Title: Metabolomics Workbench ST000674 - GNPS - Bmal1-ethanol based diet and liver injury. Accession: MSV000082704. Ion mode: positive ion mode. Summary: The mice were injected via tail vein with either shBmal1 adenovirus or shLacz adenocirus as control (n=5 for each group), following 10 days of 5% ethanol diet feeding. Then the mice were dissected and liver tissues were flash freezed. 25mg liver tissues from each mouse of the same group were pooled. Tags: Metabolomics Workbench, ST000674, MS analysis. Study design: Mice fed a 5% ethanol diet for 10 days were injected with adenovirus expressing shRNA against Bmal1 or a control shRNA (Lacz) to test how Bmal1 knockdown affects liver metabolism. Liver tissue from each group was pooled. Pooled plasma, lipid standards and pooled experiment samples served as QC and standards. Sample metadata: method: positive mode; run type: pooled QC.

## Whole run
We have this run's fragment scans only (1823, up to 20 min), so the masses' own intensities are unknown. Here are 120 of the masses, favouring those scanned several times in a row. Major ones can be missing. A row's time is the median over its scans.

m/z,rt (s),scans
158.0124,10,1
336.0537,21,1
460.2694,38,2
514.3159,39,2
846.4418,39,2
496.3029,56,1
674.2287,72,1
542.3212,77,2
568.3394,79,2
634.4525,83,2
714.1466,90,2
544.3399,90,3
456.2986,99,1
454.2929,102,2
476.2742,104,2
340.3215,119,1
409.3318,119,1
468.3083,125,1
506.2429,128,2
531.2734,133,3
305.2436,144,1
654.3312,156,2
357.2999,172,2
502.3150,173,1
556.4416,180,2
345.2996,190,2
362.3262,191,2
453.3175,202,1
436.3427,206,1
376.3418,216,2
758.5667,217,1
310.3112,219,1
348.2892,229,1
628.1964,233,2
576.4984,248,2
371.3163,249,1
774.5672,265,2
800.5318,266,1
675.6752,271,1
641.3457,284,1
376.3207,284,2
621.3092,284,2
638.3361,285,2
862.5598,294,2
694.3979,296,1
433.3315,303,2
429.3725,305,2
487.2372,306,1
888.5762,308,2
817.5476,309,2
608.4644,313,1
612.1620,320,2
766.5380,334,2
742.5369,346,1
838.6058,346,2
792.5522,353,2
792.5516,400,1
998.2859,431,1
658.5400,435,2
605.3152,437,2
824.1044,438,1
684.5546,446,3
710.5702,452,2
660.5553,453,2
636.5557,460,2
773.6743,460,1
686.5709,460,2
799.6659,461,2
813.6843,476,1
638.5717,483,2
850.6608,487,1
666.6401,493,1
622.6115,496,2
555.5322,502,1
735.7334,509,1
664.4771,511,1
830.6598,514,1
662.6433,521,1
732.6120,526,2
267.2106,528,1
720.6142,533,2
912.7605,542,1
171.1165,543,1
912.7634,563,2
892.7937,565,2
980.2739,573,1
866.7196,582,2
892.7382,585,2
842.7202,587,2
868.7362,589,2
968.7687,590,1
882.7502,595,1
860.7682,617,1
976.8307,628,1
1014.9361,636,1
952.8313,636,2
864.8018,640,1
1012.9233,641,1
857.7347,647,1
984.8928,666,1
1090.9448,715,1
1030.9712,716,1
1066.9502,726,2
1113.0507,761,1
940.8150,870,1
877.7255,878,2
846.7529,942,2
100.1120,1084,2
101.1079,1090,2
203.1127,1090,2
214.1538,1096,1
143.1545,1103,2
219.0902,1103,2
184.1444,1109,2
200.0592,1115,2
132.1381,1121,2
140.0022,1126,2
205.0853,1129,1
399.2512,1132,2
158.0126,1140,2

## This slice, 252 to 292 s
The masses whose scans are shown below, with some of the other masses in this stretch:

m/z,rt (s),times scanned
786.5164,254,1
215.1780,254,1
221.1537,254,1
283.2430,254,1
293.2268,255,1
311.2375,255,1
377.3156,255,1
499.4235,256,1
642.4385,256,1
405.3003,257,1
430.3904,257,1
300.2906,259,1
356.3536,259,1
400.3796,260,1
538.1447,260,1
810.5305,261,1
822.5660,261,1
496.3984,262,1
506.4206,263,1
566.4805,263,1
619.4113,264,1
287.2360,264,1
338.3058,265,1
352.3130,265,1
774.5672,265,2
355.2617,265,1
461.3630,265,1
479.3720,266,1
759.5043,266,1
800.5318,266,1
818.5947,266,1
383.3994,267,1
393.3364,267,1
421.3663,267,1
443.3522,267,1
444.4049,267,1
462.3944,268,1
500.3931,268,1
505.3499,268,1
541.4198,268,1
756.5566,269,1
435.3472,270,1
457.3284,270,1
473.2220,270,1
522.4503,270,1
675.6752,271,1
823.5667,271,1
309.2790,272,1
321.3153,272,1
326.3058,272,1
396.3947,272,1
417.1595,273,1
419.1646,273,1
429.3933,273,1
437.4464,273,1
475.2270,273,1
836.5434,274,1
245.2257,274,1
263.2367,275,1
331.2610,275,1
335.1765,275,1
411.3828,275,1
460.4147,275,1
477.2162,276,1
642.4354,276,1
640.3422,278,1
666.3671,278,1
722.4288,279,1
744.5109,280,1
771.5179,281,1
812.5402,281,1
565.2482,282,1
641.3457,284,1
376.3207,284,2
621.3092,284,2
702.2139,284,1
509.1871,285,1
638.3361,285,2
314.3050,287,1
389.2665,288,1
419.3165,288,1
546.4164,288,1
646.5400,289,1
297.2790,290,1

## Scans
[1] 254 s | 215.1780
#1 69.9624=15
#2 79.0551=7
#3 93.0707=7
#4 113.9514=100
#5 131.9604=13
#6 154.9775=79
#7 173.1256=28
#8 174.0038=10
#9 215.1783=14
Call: Best ion formula, uncertain: C16H23+. May be an in-source fragment. Some main peaks are unassigned, so the spectrum may be mixed.

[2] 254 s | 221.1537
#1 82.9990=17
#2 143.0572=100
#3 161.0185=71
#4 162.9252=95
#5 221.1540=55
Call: Best ion formula, uncertain: C14H21O2+.

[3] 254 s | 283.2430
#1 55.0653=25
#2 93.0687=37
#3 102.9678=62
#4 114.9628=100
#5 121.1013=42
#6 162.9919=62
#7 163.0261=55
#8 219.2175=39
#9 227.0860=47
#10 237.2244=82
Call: Low-mass fragments fit 121.1013 C9H13+. No confident formula. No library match.

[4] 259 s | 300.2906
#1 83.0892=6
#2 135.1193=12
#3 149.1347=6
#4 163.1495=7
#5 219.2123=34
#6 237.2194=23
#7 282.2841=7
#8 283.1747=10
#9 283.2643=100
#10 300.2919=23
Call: Losses from the precursor: NH3 to 283.2643. Formula candidates: C18H38NO2+, score 0.73. The first would be C18H37NO2 as [M+H]+. If C18H38NO2+: fragments: 283.2643 C18H35O2+, 219.2123 C16H27+. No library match.

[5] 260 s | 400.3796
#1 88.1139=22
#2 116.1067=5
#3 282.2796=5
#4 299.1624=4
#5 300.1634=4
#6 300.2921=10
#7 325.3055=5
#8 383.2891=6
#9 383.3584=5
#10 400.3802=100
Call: Best ion formula, uncertain: C24H50NO3+. This scan alone may not settle the call.

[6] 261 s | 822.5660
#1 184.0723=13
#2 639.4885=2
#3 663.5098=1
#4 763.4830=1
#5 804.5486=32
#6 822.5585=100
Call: Best ion formula, uncertain: C46H81NO9P+.

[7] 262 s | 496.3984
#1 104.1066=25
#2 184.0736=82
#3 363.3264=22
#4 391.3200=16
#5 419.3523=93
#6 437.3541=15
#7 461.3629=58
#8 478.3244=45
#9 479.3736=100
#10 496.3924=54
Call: Losses from the precursor: NH3 to 479.3736, H2O + NH3 to 461.3629. Low-mass fragments fit 104.1066 C5H14NO+. No confident formula. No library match.

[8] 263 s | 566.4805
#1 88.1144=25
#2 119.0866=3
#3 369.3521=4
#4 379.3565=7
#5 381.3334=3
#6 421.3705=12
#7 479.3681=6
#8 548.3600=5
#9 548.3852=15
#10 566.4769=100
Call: Low-mass fragments fit 119.0866 C9H11+. No confident formula. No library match.

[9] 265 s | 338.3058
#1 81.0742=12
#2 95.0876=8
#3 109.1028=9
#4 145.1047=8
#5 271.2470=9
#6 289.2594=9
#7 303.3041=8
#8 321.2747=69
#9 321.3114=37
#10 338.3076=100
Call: Best ion formula, uncertain: C21H40NO2+.

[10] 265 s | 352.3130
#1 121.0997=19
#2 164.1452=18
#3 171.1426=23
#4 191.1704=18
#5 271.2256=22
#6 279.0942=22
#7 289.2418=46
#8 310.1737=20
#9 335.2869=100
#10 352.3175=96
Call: Losses from the precursor: NH3 to 335.2869. No confident formula. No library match.

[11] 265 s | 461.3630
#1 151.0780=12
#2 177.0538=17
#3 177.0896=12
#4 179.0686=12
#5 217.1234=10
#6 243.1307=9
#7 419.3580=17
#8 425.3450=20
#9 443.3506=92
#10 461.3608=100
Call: C29H49O4+; most likely C29H48O4 as [M+H]+. No structure assigned. This scan alone may not settle the call.
Fragment ions: 461.3608 C29H49O4+ (precursor); 443.3506 C29H47O3+; 217.1234 C14H17O2+; 177.0538 C10H9O3+

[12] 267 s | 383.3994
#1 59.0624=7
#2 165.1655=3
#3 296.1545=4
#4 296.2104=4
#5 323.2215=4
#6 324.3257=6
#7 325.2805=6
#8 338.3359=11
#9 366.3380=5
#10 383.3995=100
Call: Losses from the precursor: C3H9N to 324.3257. No confident formula. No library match.

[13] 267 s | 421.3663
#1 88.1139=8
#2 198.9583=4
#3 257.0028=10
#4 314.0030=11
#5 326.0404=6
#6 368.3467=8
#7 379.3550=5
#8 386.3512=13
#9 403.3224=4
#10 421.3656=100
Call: Best ion formula, uncertain: C27H49O3+.

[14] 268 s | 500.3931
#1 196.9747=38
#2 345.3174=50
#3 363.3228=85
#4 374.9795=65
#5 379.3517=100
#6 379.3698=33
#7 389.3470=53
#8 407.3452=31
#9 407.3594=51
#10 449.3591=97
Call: No confident formula. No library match.

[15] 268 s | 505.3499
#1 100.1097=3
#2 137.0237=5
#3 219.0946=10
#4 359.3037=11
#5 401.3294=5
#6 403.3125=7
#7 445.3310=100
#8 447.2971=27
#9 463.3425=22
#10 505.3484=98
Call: Losses from the precursor: C2H2O to 463.3425, C2H4O2 to 445.3310. No confident formula. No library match.

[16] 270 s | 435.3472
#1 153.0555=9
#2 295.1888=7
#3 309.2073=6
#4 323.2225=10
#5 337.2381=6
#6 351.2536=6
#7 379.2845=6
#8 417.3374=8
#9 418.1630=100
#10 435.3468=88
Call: C27H47O4+; most likely C27H46O4 as [M+H]+. No structure assigned.

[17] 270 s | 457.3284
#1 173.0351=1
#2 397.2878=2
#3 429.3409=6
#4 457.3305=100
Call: Comes out with scan 16, and together they fit one molecule, C27H46O4, as [M+H]+ there and [M+Na]+ here. The ion is then C27H46NaO4+.

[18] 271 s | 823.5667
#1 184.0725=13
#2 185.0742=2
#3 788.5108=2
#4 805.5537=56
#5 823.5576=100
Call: Best ion formula, uncertain: C46H81NO9P+. The selected precursor is its M+1 isotope peak.

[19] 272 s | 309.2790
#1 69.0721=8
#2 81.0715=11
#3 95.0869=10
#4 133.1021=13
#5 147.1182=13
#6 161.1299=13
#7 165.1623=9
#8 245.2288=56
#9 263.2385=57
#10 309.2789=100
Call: Ion formula C20H37O2+; adduct and structure open. This scan alone may not settle the call.

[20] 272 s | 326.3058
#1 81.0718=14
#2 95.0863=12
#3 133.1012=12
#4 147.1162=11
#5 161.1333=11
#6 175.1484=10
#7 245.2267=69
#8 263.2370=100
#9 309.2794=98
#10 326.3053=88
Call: C20H40NO2+; most likely C20H36O2 as [M+NH4]+. No structure assigned. Class: Fatty Acyls.
Fragment ions: 326.3053 C20H40NO2+ (precursor); 309.2794 C20H37O2+; 263.2370 C18H31O+; 245.2267 C18H29+; 175.1484 C13H19+; 161.1333 C12H17+; 147.1162 C11H15+; 133.1012 C10H13+; 95.0863 C7H11+

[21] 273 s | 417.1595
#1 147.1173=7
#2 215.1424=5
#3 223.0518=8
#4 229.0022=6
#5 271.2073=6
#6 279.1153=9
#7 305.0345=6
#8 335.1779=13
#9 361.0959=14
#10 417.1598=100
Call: [M+H]+ of C19H30O6P2, probably CC(C)(C)c1ccc(OP2OCC3(COP(O)OC3)CO2)c(C(C)(C)C)c1. Class: Benzene and substituted derivatives.
Structure candidates for C19H30O6P2 [M+H]+, most likely first: CC(C)(C)c1ccc(OP2OCC3(COP(O)OC3)CO2)c(C(C)(C)C)c1: 0.70; other: 0.30
Fragment ions: 417.1598 C19H31O6P2+ (precursor); 361.0959 C15H23O6P2+; 335.1779 C19H28O3P+; 305.0345 C11H15O6P2+; 279.1153 C15H20O3P+; 229.0022 C5H11O6P2+; 223.0518 C11H12O3P+; 215.1424 C15H19O+; 147.1173 C11H15+

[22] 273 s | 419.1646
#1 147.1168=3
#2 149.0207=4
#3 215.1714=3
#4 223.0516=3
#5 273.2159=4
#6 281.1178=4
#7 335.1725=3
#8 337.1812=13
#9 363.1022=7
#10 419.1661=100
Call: Losses from the precursor: C4H8 to 363.1022. Low-mass fragments fit 147.1168 C11H15+. No confident formula. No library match.

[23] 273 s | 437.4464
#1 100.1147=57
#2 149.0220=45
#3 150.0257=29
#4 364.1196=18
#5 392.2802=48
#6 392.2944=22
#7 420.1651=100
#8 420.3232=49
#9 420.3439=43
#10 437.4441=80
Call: Best ion formula, uncertain: C28H57N2O+. This scan alone may not settle the call.

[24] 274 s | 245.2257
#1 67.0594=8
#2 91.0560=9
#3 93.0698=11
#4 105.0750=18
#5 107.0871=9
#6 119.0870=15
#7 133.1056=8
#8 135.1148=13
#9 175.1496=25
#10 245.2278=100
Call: Best ion formula, uncertain: C18H29+. Another ion of the same compound would help confirm this.

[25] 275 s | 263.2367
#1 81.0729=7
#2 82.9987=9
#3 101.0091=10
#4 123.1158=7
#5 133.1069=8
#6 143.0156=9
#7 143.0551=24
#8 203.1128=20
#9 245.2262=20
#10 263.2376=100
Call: Best ion formula, uncertain: C18H31O+.

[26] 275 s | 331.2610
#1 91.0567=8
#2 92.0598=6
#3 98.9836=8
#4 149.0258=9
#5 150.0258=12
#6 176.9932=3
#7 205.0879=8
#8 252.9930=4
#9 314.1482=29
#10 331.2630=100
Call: Elutes with scan 20, and together they fit one molecule, C20H36O2, as [M+NH4]+ there and [M+Na]+ here. That would make the ion C20H36NaO2+.

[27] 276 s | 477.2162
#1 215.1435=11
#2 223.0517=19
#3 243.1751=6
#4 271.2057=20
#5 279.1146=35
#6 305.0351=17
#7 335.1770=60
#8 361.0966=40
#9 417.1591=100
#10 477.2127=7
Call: Formula candidates: C29H34O4P+, score 0.68; C31H29N2O3+, score 0.16. If C29H34O4P+: assigned product ions: 417.1591 C26H26O3P+, 361.0966 C22H18O3P+, 335.1770 C19H28O3P+, 305.0351 C18H10O3P+, 279.1146 C15H20O3P+, 271.2057 C19H27O+, 243.1751 C17H23O+, 223.0517 C11H12O3P+, 215.1435 C15H19O+. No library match.

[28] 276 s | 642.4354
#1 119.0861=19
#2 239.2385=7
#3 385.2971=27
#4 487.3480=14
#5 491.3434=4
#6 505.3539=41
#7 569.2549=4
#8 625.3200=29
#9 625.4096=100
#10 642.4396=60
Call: Losses from the precursor: NH3 to 625.4096. Formula candidates: C38H60NO7+, score 0.70. The first would be C38H56O7 as [M+NH4]+. If C38H60NO7+: fragment formulas: 625.4096 C38H57O7+, 505.3539 C30H49O6+, 385.2971 C22H41O5+, 239.2385 C16H31O+, 119.0861 C9H11+. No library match.

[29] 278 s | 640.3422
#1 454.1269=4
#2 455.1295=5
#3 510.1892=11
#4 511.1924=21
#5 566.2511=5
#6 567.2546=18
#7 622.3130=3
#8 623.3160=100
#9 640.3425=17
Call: Losses from the precursor: NH3 to 623.3160. No confident formula. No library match.

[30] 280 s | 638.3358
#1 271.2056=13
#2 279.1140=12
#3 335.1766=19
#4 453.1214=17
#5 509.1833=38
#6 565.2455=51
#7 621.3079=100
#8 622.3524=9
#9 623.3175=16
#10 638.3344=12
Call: Best ion formula, uncertain: C33H54NO7P2+.
Structure candidates for C33H50O7P2 [M+NH4]+, most likely first: CC(C)(C)c1ccc(OP2OCC3(CO2)COP(=O)(Oc2ccc(C(C)(C)C)cc2C(C)(C)C)OC3)c(C(C)(C)C)c1: 0.39; other: 0.61
Fragment ions: 638.3344 C33H54NO7P2+ (precursor); 623.3175 C32H51NO7P2+•; 621.3079 C33H51O7P2+; 565.2455 C29H43O7P2+; 509.1833 C25H35O7P2+; 453.1214 C21H27O7P2+; 271.2056 C19H27O+

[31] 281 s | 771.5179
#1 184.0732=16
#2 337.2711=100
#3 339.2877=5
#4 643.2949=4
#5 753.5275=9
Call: Best ion formula, uncertain: C42H76O10P+. Another ion of the same compound would help confirm this.

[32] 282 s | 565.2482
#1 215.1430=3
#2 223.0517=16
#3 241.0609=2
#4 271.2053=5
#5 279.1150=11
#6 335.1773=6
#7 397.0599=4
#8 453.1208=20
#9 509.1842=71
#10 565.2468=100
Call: Best ion formula, uncertain: C29H43O7P2+.
Fragment ions: 565.2468 C29H43O7P2+ (precursor); 509.1842 C25H35O7P2+; 453.1208 C21H27O7P2+; 397.0599 C17H19O7P2+; 279.1150 C15H20O3P+; 271.2053 C19H27O+; 223.0517 C11H12O3P+; 215.1430 C15H19O+

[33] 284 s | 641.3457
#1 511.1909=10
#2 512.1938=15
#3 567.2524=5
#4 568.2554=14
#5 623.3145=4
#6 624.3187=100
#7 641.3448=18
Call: Losses from the precursor: NH3 to 624.3187. Formula candidates: C26H54N2NaO14+, score 0.09. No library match.

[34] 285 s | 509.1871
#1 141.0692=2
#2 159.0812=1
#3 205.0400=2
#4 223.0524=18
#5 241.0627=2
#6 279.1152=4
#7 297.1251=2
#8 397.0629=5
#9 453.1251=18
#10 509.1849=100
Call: Likely metal adduct ion.

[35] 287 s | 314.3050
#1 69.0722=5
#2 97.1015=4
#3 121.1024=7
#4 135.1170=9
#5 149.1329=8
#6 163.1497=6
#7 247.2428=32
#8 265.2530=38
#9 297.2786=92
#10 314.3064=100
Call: Probably FA 18:1 methyl ester, C19H36O2, as [M+NH4]+.
Fragment ions: 314.3064 C19H40NO2+ (precursor); 297.2786 C19H37O2+; 265.2530 C18H33O+; 247.2428 C18H31+; 149.1329 C11H17+; 135.1170 C10H15+; 121.1024 C9H13+; 97.1015 C7H13+

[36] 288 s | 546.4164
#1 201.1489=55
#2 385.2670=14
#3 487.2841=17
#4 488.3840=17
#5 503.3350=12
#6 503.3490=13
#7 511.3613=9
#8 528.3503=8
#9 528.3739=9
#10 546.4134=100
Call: No confident formula. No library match.

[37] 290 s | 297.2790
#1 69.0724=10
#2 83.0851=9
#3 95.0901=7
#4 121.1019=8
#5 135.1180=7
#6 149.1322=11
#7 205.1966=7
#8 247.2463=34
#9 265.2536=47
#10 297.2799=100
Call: Comes out with scan 35, and together they fit one molecule, C19H36O2, as [M+NH4]+ there and [M+H]+ here. The ion is then C19H37O2+.
Fragment ions: 297.2799 C19H37O2+ (precursor); 265.2536 C18H33O+; 149.1322 C11H17+; 135.1180 C10H15+; 121.1019 C9H13+; 83.0851 C6H11+

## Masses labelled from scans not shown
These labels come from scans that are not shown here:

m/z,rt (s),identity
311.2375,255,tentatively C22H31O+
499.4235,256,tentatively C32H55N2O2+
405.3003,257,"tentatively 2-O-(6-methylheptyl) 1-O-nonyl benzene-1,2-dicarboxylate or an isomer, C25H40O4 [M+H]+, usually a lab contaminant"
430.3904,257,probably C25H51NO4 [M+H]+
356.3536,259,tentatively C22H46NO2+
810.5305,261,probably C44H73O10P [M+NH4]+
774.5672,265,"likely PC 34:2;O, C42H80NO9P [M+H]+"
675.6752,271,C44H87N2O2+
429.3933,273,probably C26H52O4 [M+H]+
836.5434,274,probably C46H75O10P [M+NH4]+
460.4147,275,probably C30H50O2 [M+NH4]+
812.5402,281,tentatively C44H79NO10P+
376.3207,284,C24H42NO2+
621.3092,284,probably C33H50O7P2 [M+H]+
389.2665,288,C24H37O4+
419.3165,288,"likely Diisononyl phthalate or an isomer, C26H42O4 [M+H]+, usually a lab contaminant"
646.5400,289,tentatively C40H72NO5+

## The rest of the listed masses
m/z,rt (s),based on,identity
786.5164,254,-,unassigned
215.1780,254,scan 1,tentatively C16H23+ (the spectrum may be mixed)
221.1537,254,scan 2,tentatively C14H21O2+
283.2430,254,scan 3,unassigned
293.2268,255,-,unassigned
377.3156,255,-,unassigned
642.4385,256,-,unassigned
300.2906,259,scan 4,unassigned
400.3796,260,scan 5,tentatively C24H50NO3+
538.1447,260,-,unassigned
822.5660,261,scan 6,tentatively C46H81NO9P+
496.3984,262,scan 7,unassigned
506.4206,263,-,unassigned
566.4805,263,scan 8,unassigned
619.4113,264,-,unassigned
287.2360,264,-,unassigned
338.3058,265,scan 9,tentatively C21H40NO2+
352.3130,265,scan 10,unassigned
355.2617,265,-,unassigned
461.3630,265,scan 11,probably C29H48O4 [M+H]+
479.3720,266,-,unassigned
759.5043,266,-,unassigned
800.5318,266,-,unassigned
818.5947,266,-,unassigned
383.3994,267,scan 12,unassigned
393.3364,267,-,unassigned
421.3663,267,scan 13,tentatively C27H49O3+
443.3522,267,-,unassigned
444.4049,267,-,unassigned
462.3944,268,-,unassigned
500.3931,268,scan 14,unassigned
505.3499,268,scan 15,unassigned
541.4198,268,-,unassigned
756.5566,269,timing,probably [M+H-H2O]+ of the molecule that gives 774.5672 (likely PC 34:2;O)
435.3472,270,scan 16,probably C27H46O4 [M+H]+
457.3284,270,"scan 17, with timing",probably [M+Na]+ of the molecule that gives 435.3472 (C27H46O4)
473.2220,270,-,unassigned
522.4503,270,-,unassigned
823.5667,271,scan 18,perhaps an isotope peak of C46H81NO9P+
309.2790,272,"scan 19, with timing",probably [M+H]+ of the molecule that gives 326.3058 (C20H36O2)
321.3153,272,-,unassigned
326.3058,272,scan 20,probably C20H36O2 [M+NH4]+
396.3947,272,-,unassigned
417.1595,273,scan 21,"likely CC(C)(C)c1ccc(OP2OCC3(COP(O)OC3)CO2)c(C(C)(C)C)c1, C19H30O6P2 [M+H]+, usually a lab contaminant"
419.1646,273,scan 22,unassigned
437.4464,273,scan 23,tentatively C28H57N2O+
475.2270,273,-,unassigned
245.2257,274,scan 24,tentatively C18H29+
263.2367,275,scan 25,tentatively C18H31O+
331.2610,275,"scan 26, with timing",probably [M+Na]+ of the molecule that gives 326.3058 (C20H36O2)
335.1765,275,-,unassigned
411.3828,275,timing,probably [M+H-H2O]+ of the molecule that gives 429.3933 (C26H52O4)
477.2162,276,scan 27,unassigned
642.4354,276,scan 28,unassigned
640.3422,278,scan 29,unassigned
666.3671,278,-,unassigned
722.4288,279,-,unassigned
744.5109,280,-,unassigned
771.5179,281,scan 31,tentatively C42H76O10P+
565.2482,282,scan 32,tentatively C29H43O7P2+
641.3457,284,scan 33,unassigned
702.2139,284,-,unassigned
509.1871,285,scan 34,probably a metal adduct ion
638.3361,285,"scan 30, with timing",probably [M+NH4]+ of the molecule that gives 621.3092 (C33H50O7P2)
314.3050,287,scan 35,"likely FA 18:1 methyl ester, C19H36O2 [M+NH4]+"
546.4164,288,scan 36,unassigned
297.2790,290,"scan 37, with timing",probably [M+H]+ of the molecule that gives 314.3050 (likely FA 18:1 methyl ester)

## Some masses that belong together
- At 265 s, 2 masses probably come from one molecule, likely PC 34:2;O (C42H80NO9P): 774.5672 [M+H]+ and 756.5566 [M+H-H2O]+.
- At 270 s, 2 masses probably come from one molecule, C27H46O4: 435.3472 [M+H]+ and 457.3284 [M+Na]+.
- At 272 s, 3 masses probably come from one molecule, C20H36O2: 326.3058 [M+NH4]+, 309.2790 [M+H]+ and 331.2610 [M+Na]+.
- At 273 s, 2 masses probably come from one molecule, C26H52O4: 429.3933 [M+H]+ and 411.3828 [M+H-H2O]+.
- At 284 s, 2 masses probably come from one molecule, C33H50O7P2: 621.3092 [M+H]+ and 638.3361 [M+NH4]+.
- At 287 s, 2 masses probably come from one molecule, likely FA 18:1 methyl ester (C19H36O2): 314.3050 [M+NH4]+ and 297.2790 [M+H]+.